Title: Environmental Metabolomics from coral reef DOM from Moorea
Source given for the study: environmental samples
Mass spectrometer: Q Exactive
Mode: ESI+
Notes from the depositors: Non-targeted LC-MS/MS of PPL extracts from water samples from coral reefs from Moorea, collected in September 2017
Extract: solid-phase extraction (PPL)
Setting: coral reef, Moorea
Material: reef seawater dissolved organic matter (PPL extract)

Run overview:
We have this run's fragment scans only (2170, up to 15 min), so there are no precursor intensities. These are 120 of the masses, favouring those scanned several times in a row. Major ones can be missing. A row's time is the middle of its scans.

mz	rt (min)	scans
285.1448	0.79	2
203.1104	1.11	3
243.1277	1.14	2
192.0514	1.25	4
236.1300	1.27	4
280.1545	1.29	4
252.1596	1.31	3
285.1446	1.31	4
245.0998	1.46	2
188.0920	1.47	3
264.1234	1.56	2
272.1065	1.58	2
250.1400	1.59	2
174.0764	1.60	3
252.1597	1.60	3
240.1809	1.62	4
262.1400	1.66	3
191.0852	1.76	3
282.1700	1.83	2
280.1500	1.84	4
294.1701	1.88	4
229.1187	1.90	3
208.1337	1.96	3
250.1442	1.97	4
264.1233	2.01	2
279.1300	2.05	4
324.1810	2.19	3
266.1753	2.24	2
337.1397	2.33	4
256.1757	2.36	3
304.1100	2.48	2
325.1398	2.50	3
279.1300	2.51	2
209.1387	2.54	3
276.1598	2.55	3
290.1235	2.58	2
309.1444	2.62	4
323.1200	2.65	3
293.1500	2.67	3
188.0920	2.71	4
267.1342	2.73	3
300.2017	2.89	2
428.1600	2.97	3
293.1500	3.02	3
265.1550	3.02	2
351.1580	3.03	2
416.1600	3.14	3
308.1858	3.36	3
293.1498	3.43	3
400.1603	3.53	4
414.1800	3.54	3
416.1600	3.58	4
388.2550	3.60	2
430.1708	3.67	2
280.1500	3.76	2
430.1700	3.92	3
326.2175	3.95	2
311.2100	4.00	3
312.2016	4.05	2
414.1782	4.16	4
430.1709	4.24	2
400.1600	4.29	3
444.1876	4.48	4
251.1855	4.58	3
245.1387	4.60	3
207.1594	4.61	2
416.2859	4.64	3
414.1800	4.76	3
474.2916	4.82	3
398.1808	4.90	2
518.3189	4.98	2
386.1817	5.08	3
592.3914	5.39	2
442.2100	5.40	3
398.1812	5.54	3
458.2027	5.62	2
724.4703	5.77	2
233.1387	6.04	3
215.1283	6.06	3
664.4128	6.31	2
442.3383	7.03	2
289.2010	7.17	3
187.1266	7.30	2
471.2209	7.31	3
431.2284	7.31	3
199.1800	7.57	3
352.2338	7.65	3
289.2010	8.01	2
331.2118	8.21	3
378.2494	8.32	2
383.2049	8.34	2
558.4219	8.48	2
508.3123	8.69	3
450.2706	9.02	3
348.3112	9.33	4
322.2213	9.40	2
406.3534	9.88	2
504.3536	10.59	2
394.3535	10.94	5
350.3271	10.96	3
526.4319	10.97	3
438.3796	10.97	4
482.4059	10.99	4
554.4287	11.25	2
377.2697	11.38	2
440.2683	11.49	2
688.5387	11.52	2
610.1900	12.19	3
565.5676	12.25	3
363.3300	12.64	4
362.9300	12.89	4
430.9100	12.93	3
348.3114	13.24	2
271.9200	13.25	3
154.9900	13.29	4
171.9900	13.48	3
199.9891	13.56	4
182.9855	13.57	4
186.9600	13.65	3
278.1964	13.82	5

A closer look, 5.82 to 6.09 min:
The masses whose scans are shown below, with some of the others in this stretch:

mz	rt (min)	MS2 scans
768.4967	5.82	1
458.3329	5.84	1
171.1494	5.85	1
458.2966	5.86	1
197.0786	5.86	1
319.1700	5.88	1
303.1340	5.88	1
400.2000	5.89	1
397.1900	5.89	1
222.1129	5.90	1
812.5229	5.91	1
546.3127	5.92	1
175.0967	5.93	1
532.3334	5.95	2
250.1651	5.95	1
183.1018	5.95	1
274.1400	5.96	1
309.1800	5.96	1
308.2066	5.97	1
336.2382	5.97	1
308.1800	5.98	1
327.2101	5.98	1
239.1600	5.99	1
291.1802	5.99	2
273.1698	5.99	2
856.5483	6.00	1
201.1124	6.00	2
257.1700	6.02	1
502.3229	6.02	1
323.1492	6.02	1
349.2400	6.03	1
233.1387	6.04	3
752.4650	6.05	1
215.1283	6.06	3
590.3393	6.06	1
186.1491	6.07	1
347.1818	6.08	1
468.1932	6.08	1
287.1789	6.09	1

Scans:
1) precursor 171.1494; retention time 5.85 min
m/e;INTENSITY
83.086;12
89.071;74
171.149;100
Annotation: C9H19N2O+; most likely C9H18N2O as [M+H]+. No structure assigned. Estimated probability 0.95.
Peak formulas, by exact mass: m/z 83.086 C6H11+ loss of C3H8N2O; m/z 89.071 C3H9N2O+ loss of C6H10; m/z 171.149 precursor

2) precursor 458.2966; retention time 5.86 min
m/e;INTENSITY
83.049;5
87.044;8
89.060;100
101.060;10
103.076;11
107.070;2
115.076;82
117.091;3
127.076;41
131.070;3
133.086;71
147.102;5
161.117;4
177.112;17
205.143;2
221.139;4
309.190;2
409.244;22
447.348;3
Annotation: C20H44NO10+; most likely C20H40O10 as [M+NH4]+. No structure assigned. Estimated probability 0.97.
Peak formulas, by exact mass: m/z 83.049 C5H7O+; m/z 87.044 C4H7O2+; m/z 89.060 C4H9O2+; m/z 101.060 C5H9O2+; m/z 103.076 C5H11O2+; m/z 115.076 C6H11O2+; m/z 127.076 C7H11O2+; m/z 133.086 C6H13O3+; m/z 147.102 C7H15O3+; m/z 177.112 C8H17O4+; m/z 221.139 C10H21O5+; m/z 409.244 C19H37O9+

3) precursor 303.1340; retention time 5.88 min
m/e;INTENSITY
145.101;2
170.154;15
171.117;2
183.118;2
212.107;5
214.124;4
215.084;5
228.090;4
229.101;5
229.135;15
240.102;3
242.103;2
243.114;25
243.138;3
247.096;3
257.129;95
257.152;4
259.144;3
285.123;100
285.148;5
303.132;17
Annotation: C16H19N2O4+; most likely C16H18N2O4 as [M+H]+. No structure assigned. Estimated probability 0.86.
Peak formulas, by exact mass: m/z 212.107 C14H14NO+ loss of C2H5NO3; m/z 229.135 C14H17N2O+ loss of C2H2O3; m/z 243.114 C14H15N2O2+ loss of C2H4O2; m/z 257.129 C15H17N2O2+ loss of CH2O2; m/z 285.123 C16H17N2O3+ loss of H2O; m/z 303.132 precursor

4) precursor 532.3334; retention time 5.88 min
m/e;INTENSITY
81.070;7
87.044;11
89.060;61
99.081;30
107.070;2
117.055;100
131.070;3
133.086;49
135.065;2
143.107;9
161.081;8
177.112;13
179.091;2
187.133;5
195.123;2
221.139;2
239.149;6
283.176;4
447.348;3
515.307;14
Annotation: C23H50NO12+; most likely C23H46O12 as [M+NH4]+. No structure assigned. Estimated probability 0.99.
Peak formulas, by exact mass: m/z 81.070 C6H9+; m/z 87.044 C4H7O2+; m/z 89.060 C4H9O2+; m/z 99.081 C6H11O+; m/z 117.055 C5H9O3+; m/z 133.086 C6H13O3+; m/z 143.107 C8H15O2+; m/z 161.081 C7H13O4+; m/z 177.112 C8H17O4+; m/z 187.133 C10H19O3+; m/z 239.149 C10H23O6+; m/z 515.307 C23H47O12+ loss of NH3

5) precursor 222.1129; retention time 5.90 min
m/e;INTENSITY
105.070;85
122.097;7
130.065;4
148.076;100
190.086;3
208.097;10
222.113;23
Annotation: C12H16NO3+; most likely C12H15NO3 as [M+H]+. No structure assigned. Estimated probability 1.00. Class: Fatty Acyls.
Peak formulas, by exact mass: m/z 105.070 C8H9+; m/z 122.097 C8H12N+; m/z 148.076 C9H10NO+ loss of C3H6O2; m/z 208.097 C11H14NO3+ loss of CH2; m/z 222.113 precursor
Chance of each structure for C12H15NO3 [M+H]+: methyl 3-oxo-3-(2-phenylethylamino)propanoate, COC(=O)CC(=O)NCCc1ccccc1 (0.18); O=C(O)CCC(=O)NCCc1ccccc1 (0.04); other (0.78)

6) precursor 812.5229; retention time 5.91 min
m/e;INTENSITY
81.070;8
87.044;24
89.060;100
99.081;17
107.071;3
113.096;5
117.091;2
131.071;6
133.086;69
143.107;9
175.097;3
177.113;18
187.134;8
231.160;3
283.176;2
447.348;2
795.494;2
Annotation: C36H78NO18+; most likely C36H74O18 as [M+NH4]+. No structure assigned. Estimated probability 0.91. Class: Organooxygen compounds.
Peak formulas, by exact mass: m/z 81.070 C6H9+; m/z 87.044 C4H7O2+; m/z 89.060 C4H9O2+; m/z 99.081 C6H11O+; m/z 113.096 C7H13O+; m/z 131.071 C6H11O3+; m/z 133.086 C6H13O3+; m/z 143.107 C8H15O2+; m/z 177.113 C8H17O4+; m/z 187.134 C10H19O3+

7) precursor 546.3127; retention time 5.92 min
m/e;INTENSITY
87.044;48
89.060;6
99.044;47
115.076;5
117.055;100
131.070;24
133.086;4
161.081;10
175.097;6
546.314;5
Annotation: C23H48NO13+; most likely C23H44O13 as [M+NH4]+. No structure assigned. Estimated probability 0.99. Class: Carboxylic acids and derivatives.
Peak formulas, by exact mass: m/z 87.044 C4H7O2+; m/z 89.060 C4H9O2+; m/z 99.044 C5H7O2+; m/z 115.076 C6H11O2+; m/z 117.055 C5H9O3+; m/z 131.070 C6H11O3+; m/z 161.081 C7H13O4+; m/z 175.097 C8H15O4+; m/z 546.314 precursor
Chance of each structure for C23H44O13 [M+NH4]+: COC(=O)CCOCCOCCOCCOCCOCCOCCOCCOCCOCCC(=O)O (0.18); COC(=O)CCOCCOCCOCCOCCOCCOCCOCCOCCOCC(=O)OC (0.06); other (0.76)

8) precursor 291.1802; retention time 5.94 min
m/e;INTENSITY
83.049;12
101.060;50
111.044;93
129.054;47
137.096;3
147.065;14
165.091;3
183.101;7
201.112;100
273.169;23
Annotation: C14H27O6+; most likely C14H26O6 as [M+H]+. No structure assigned. Estimated probability 1.00. Class: Fatty Acyls.
Peak formulas, by exact mass: m/z 83.049 C5H7O+; m/z 101.060 C5H9O2+; m/z 111.044 C6H7O2+; m/z 129.054 C6H9O3+; m/z 147.065 C6H11O4+; m/z 201.112 C10H17O4+ loss of C4H10O2
Chance of each structure for C14H26O6 [M+H]+: AA-BD2 linear, O=C(CCCCC(=O)OCCCCO)OCCCCO (0.12); bis(3-hydroxybutyl) hexanedioate, CC(O)CCOC(=O)CCCCC(=O)OCCC(C)O (0.06); bis(3-hydroxy-2-methylpropyl) hexanedioate, CC(CO)COC(=O)CCCCC(=O)OCC(C)CO (0.03); other (0.79)

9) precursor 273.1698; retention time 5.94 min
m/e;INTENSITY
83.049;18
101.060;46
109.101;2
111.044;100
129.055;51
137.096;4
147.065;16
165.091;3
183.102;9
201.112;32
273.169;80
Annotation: Ion formula C14H25O5+; adduct and structure open. Estimated probability 0.98.
Peak formulas, by exact mass: m/z 83.049 C5H7O+; m/z 101.060 C5H9O2+; m/z 111.044 C6H7O2+; m/z 129.055 C6H9O3+; m/z 147.065 C6H11O4+; m/z 183.102 C10H15O3+ loss of C4H10O2; m/z 201.112 C10H17O4+ loss of C4H8O; m/z 273.169 precursor

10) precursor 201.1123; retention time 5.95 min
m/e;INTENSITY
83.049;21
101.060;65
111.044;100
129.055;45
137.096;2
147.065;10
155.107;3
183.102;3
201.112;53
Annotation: Ion formula C10H17O4+; adduct and structure open. Estimated probability 1.00.
Peak formulas, by exact mass: m/z 83.049 C5H7O+; m/z 101.060 C5H9O2+; m/z 111.044 C6H7O2+ loss of C4H10O2; m/z 129.055 C6H9O3+ loss of C4H8O; m/z 147.065 C6H11O4+ loss of C4H6; m/z 201.112 precursor

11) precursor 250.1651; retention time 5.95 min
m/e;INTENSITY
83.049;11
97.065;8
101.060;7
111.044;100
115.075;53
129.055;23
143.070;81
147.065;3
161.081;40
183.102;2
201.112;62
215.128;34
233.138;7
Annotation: Ion formula C11H24NO5+; adduct and structure open. Estimated probability 1.00.
Peak formulas, by exact mass: m/z 83.049 C5H7O+; m/z 97.065 C6H9O+; m/z 101.060 C5H9O2+; m/z 111.044 C6H7O2+; m/z 115.075 C6H11O2+; m/z 129.055 C6H9O3+; m/z 161.081 C7H13O4+ loss of C4H11NO; m/z 201.112 C10H17O4+; m/z 215.128 C11H19O4+ loss of H2O + NH3; m/z 233.138 C11H21O5+ loss of NH3

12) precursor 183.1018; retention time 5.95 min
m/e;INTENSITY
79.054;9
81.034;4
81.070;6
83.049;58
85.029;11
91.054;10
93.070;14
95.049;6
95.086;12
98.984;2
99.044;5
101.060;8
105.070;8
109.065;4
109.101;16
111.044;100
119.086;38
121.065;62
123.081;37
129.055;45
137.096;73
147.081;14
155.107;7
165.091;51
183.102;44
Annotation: Ion formula C10H15O3+; adduct and structure open. Estimated probability 1.00.
Peak formulas, by exact mass: m/z 79.054 C6H7+; m/z 81.070 C6H9+; m/z 83.049 C5H7O+; m/z 85.029 C4H5O2+ loss of C6H10O; m/z 91.054 C7H7+ loss of C3H8O3; m/z 93.070 C7H9+ loss of C3H6O3; m/z 95.049 C6H7O+ loss of C4H8O2; m/z 95.086 C7H11+ loss of C3H4O3; m/z 99.044 C5H7O2+ loss of C5H8O; m/z 101.060 C5H9O2+ loss of C5H6O; m/z 105.070 C8H9+ loss of C2H6O3; m/z 109.065 C7H9O+ loss of C3H6O2; m/z 109.101 C8H13+ loss of C2H2O3; m/z 111.044 C6H7O2+ loss of C4H8O; m/z 119.086 C9H11+ loss of CH2O2 + H2O; m/z 121.065 C8H9O+ loss of C2H6O2; m/z 123.081 C8H11O+ loss of C2H4O2; m/z 129.055 C6H9O3+ loss of C4H6; m/z 137.096 C9H13O+ loss of CH2O2; m/z 147.081 C10H11O+ loss of 2 H2O; m/z 155.107 C9H15O2+ loss of CO; m/z 165.091 C10H13O2+ loss of H2O; m/z 183.102 precursor

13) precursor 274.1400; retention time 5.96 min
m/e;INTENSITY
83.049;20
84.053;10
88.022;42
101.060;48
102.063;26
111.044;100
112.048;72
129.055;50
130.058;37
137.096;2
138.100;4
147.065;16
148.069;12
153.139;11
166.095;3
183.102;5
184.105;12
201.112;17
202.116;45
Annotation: By mass alone: 147.065 C6H11O4+, 129.055 C6H9O3+, 111.044 C6H7O2+, 101.060 C5H9O2+, 83.049 C5H7O+. No formula scored well. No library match.

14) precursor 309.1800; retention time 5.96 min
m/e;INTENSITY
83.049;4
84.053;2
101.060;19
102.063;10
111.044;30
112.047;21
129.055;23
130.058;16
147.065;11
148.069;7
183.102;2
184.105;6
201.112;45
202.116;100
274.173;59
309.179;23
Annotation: By mass alone: 147.065 C6H11O4+, 129.055 C6H9O3+, 111.044 C6H7O2+, 101.060 C5H9O2+. No formula scored well. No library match.

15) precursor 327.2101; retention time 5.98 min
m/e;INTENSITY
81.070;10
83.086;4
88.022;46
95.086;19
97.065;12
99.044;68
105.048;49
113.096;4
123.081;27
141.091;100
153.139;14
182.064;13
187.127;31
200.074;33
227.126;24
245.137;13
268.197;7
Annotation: Tentative formulas, best first: C17H31N2O2S+ 0.71. Top candidate: [M+H]+ of C17H30N2O2S. Assuming C17H31N2O2S+: fragments: 245.137 C16H21S+, 200.074 C9H14NO2S+, 187.127 C9H19N2S+, 182.064 C9H12NOS+, 153.139 C9H17N2+, 141.091 C8H13O2+, 123.081 C8H11O+, 113.096 C7H13O+, 105.048 C3H9N2S+, 99.044 C5H7O2+, 97.065 C6H9O+, 95.086 C7H11+, 88.022 C3H6NS+, 83.086 C6H11+, 81.070 C6H9+. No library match.

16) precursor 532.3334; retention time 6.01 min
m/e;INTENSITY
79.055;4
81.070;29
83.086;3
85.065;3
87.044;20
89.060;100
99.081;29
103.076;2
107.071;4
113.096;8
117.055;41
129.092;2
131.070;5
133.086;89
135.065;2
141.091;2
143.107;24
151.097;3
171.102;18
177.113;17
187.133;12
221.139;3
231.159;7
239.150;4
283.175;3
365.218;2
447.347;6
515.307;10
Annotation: C23H50NO12+; most likely C23H46O12 as [M+NH4]+. No structure assigned. Estimated probability 0.99.
Peak formulas, by exact mass: m/z 79.055 C6H7+; m/z 81.070 C6H9+; m/z 87.044 C4H7O2+; m/z 89.060 C4H9O2+; m/z 99.081 C6H11O+; m/z 113.096 C7H13O+; m/z 117.055 C5H9O3+; m/z 131.070 C6H11O3+; m/z 133.086 C6H13O3+; m/z 143.107 C8H15O2+; m/z 171.102 C9H15O3+; m/z 177.113 C8H17O4+; m/z 187.133 C10H19O3+; m/z 231.159 C12H23O4+; m/z 239.150 C10H23O6+; m/z 515.307 C23H47O12+ loss of NH3

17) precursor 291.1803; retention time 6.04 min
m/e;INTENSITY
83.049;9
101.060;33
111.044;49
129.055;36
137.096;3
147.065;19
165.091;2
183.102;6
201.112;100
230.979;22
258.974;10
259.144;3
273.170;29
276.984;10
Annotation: C14H27O6+; most likely C14H26O6 as [M+H]+. No structure assigned. Estimated probability 0.99. Class: Fatty Acyls.
Peak formulas, by exact mass: m/z 83.049 C5H7O+; m/z 101.060 C5H9O2+; m/z 111.044 C6H7O2+; m/z 129.055 C6H9O3+; m/z 147.065 C6H11O4+; m/z 201.112 C10H17O4+ loss of C4H10O2; m/z 273.170 C14H25O5+ loss of H2O
Chance of each structure for C14H26O6 [M+H]+: AA-BD2 linear, O=C(CCCCC(=O)OCCCCO)OCCCCO (0.12); bis(3-hydroxybutyl) hexanedioate, CC(O)CCOC(=O)CCCCC(=O)OCCC(C)O (0.06); bis(3-hydroxy-2-methylpropyl) hexanedioate, CC(CO)COC(=O)CCCCC(=O)OCC(C)CO (0.03); other (0.79)

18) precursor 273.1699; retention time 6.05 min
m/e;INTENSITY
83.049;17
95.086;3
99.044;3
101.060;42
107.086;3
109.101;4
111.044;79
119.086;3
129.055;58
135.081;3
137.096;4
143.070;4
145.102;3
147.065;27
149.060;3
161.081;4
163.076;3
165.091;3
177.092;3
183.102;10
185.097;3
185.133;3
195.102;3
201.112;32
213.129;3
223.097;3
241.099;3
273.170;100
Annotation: Ion formula C14H25O5+; adduct and structure open. Estimated probability 0.98.
Peak formulas, by exact mass: m/z 83.049 C5H7O+; m/z 99.044 C5H7O2+; m/z 101.060 C5H9O2+; m/z 109.101 C8H13+; m/z 111.044 C6H7O2+; m/z 129.055 C6H9O3+; m/z 137.096 C9H13O+; m/z 143.070 C7H11O3+; m/z 147.065 C6H11O4+; m/z 161.081 C7H13O4+; m/z 183.102 C10H15O3+ loss of C4H10O2; m/z 201.112 C10H17O4+ loss of C4H8O; m/z 273.170 precursor

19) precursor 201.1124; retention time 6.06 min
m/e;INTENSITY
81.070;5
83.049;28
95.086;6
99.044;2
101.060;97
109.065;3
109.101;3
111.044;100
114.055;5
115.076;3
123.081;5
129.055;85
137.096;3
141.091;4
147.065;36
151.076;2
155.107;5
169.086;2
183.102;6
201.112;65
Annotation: Ion formula C10H17O4+; adduct and structure open. Possibly formed in the source. Estimated probability 1.00.
Peak formulas, by exact mass: m/z 81.070 C6H9+; m/z 83.049 C5H7O+; m/z 95.086 C7H11+; m/z 101.060 C5H9O2+; m/z 111.044 C6H7O2+ loss of C4H10O2; m/z 123.081 C8H11O+ loss of C2H6O3; m/z 129.055 C6H9O3+ loss of C4H8O; m/z 147.065 C6H11O4+ loss of C4H6; m/z 155.107 C9H15O2+ loss of CH2O2; m/z 183.102 C10H15O3+ loss of H2O; m/z 201.112 precursor

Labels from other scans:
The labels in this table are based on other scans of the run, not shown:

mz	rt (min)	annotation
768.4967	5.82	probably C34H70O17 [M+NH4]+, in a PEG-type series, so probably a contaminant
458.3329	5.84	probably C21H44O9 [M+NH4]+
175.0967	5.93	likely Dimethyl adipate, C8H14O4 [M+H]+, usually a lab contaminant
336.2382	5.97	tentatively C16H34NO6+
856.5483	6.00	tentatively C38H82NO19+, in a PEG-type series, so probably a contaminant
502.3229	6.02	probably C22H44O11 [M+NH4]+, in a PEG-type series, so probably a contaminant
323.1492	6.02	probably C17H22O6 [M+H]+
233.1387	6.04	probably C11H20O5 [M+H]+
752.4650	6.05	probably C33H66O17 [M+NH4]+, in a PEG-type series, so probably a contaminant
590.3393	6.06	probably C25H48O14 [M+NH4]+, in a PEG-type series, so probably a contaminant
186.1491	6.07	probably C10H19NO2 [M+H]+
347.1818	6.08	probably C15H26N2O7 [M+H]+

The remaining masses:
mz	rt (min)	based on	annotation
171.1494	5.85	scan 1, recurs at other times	probably C9H18N2O [M+H]+ (perhaps background, or a peak's tail)
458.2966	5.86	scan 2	probably C20H40O10 [M+NH4]+, in a PEG-type series, so probably a contaminant
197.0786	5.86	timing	probably [M+Na]+ of the molecule that gives 175.0967 (likely Dimethyl adipate), usually a lab contaminant
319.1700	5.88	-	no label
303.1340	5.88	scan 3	probably C16H18N2O4 [M+H]+
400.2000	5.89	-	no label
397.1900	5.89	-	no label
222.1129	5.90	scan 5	probably C12H15NO3 [M+H]+
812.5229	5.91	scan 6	probably C36H74O18 [M+NH4]+, in a PEG-type series, so probably a contaminant
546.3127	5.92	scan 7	probably C23H44O13 [M+NH4]+, in a PEG-type series, so probably a contaminant
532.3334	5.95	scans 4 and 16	probably C23H46O12 [M+NH4]+, in a PEG-type series, so probably a contaminant
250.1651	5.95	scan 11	C11H24NO5+
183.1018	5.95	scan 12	C10H15O3+
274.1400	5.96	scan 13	no label
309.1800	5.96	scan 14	no label
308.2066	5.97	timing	probably [M+NH4]+ of the molecule that gives 291.1802 (C14H26O6)
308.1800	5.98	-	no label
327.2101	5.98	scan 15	no label
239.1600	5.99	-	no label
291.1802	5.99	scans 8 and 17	probably C14H26O6 [M+H]+
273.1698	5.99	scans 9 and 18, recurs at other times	C14H25O5+ (perhaps background, or a peak's tail)
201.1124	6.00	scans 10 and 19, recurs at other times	C10H17O4+ (perhaps background, or a peak's tail)
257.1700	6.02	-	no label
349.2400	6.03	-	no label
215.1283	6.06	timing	probably [M+H-H2O]+ of the molecule that gives 233.1387 (C11H20O5)
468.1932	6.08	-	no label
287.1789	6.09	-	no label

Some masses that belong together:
- At 5.93 min, 2 masses probably come from one molecule, likely Dimethyl adipate (C8H14O4), usually a lab contaminant: 175.0967 [M+H]+ and 197.0786 [M+Na]+.
- At 5.99 min, 2 masses probably come from one molecule, C14H26O6: 291.1802 [M+H]+ and 308.2066 [M+NH4]+.
- At 6.04 min, 2 masses probably come from one molecule, C11H20O5: 233.1387 [M+H]+ and 215.1283 [M+H-H2O]+.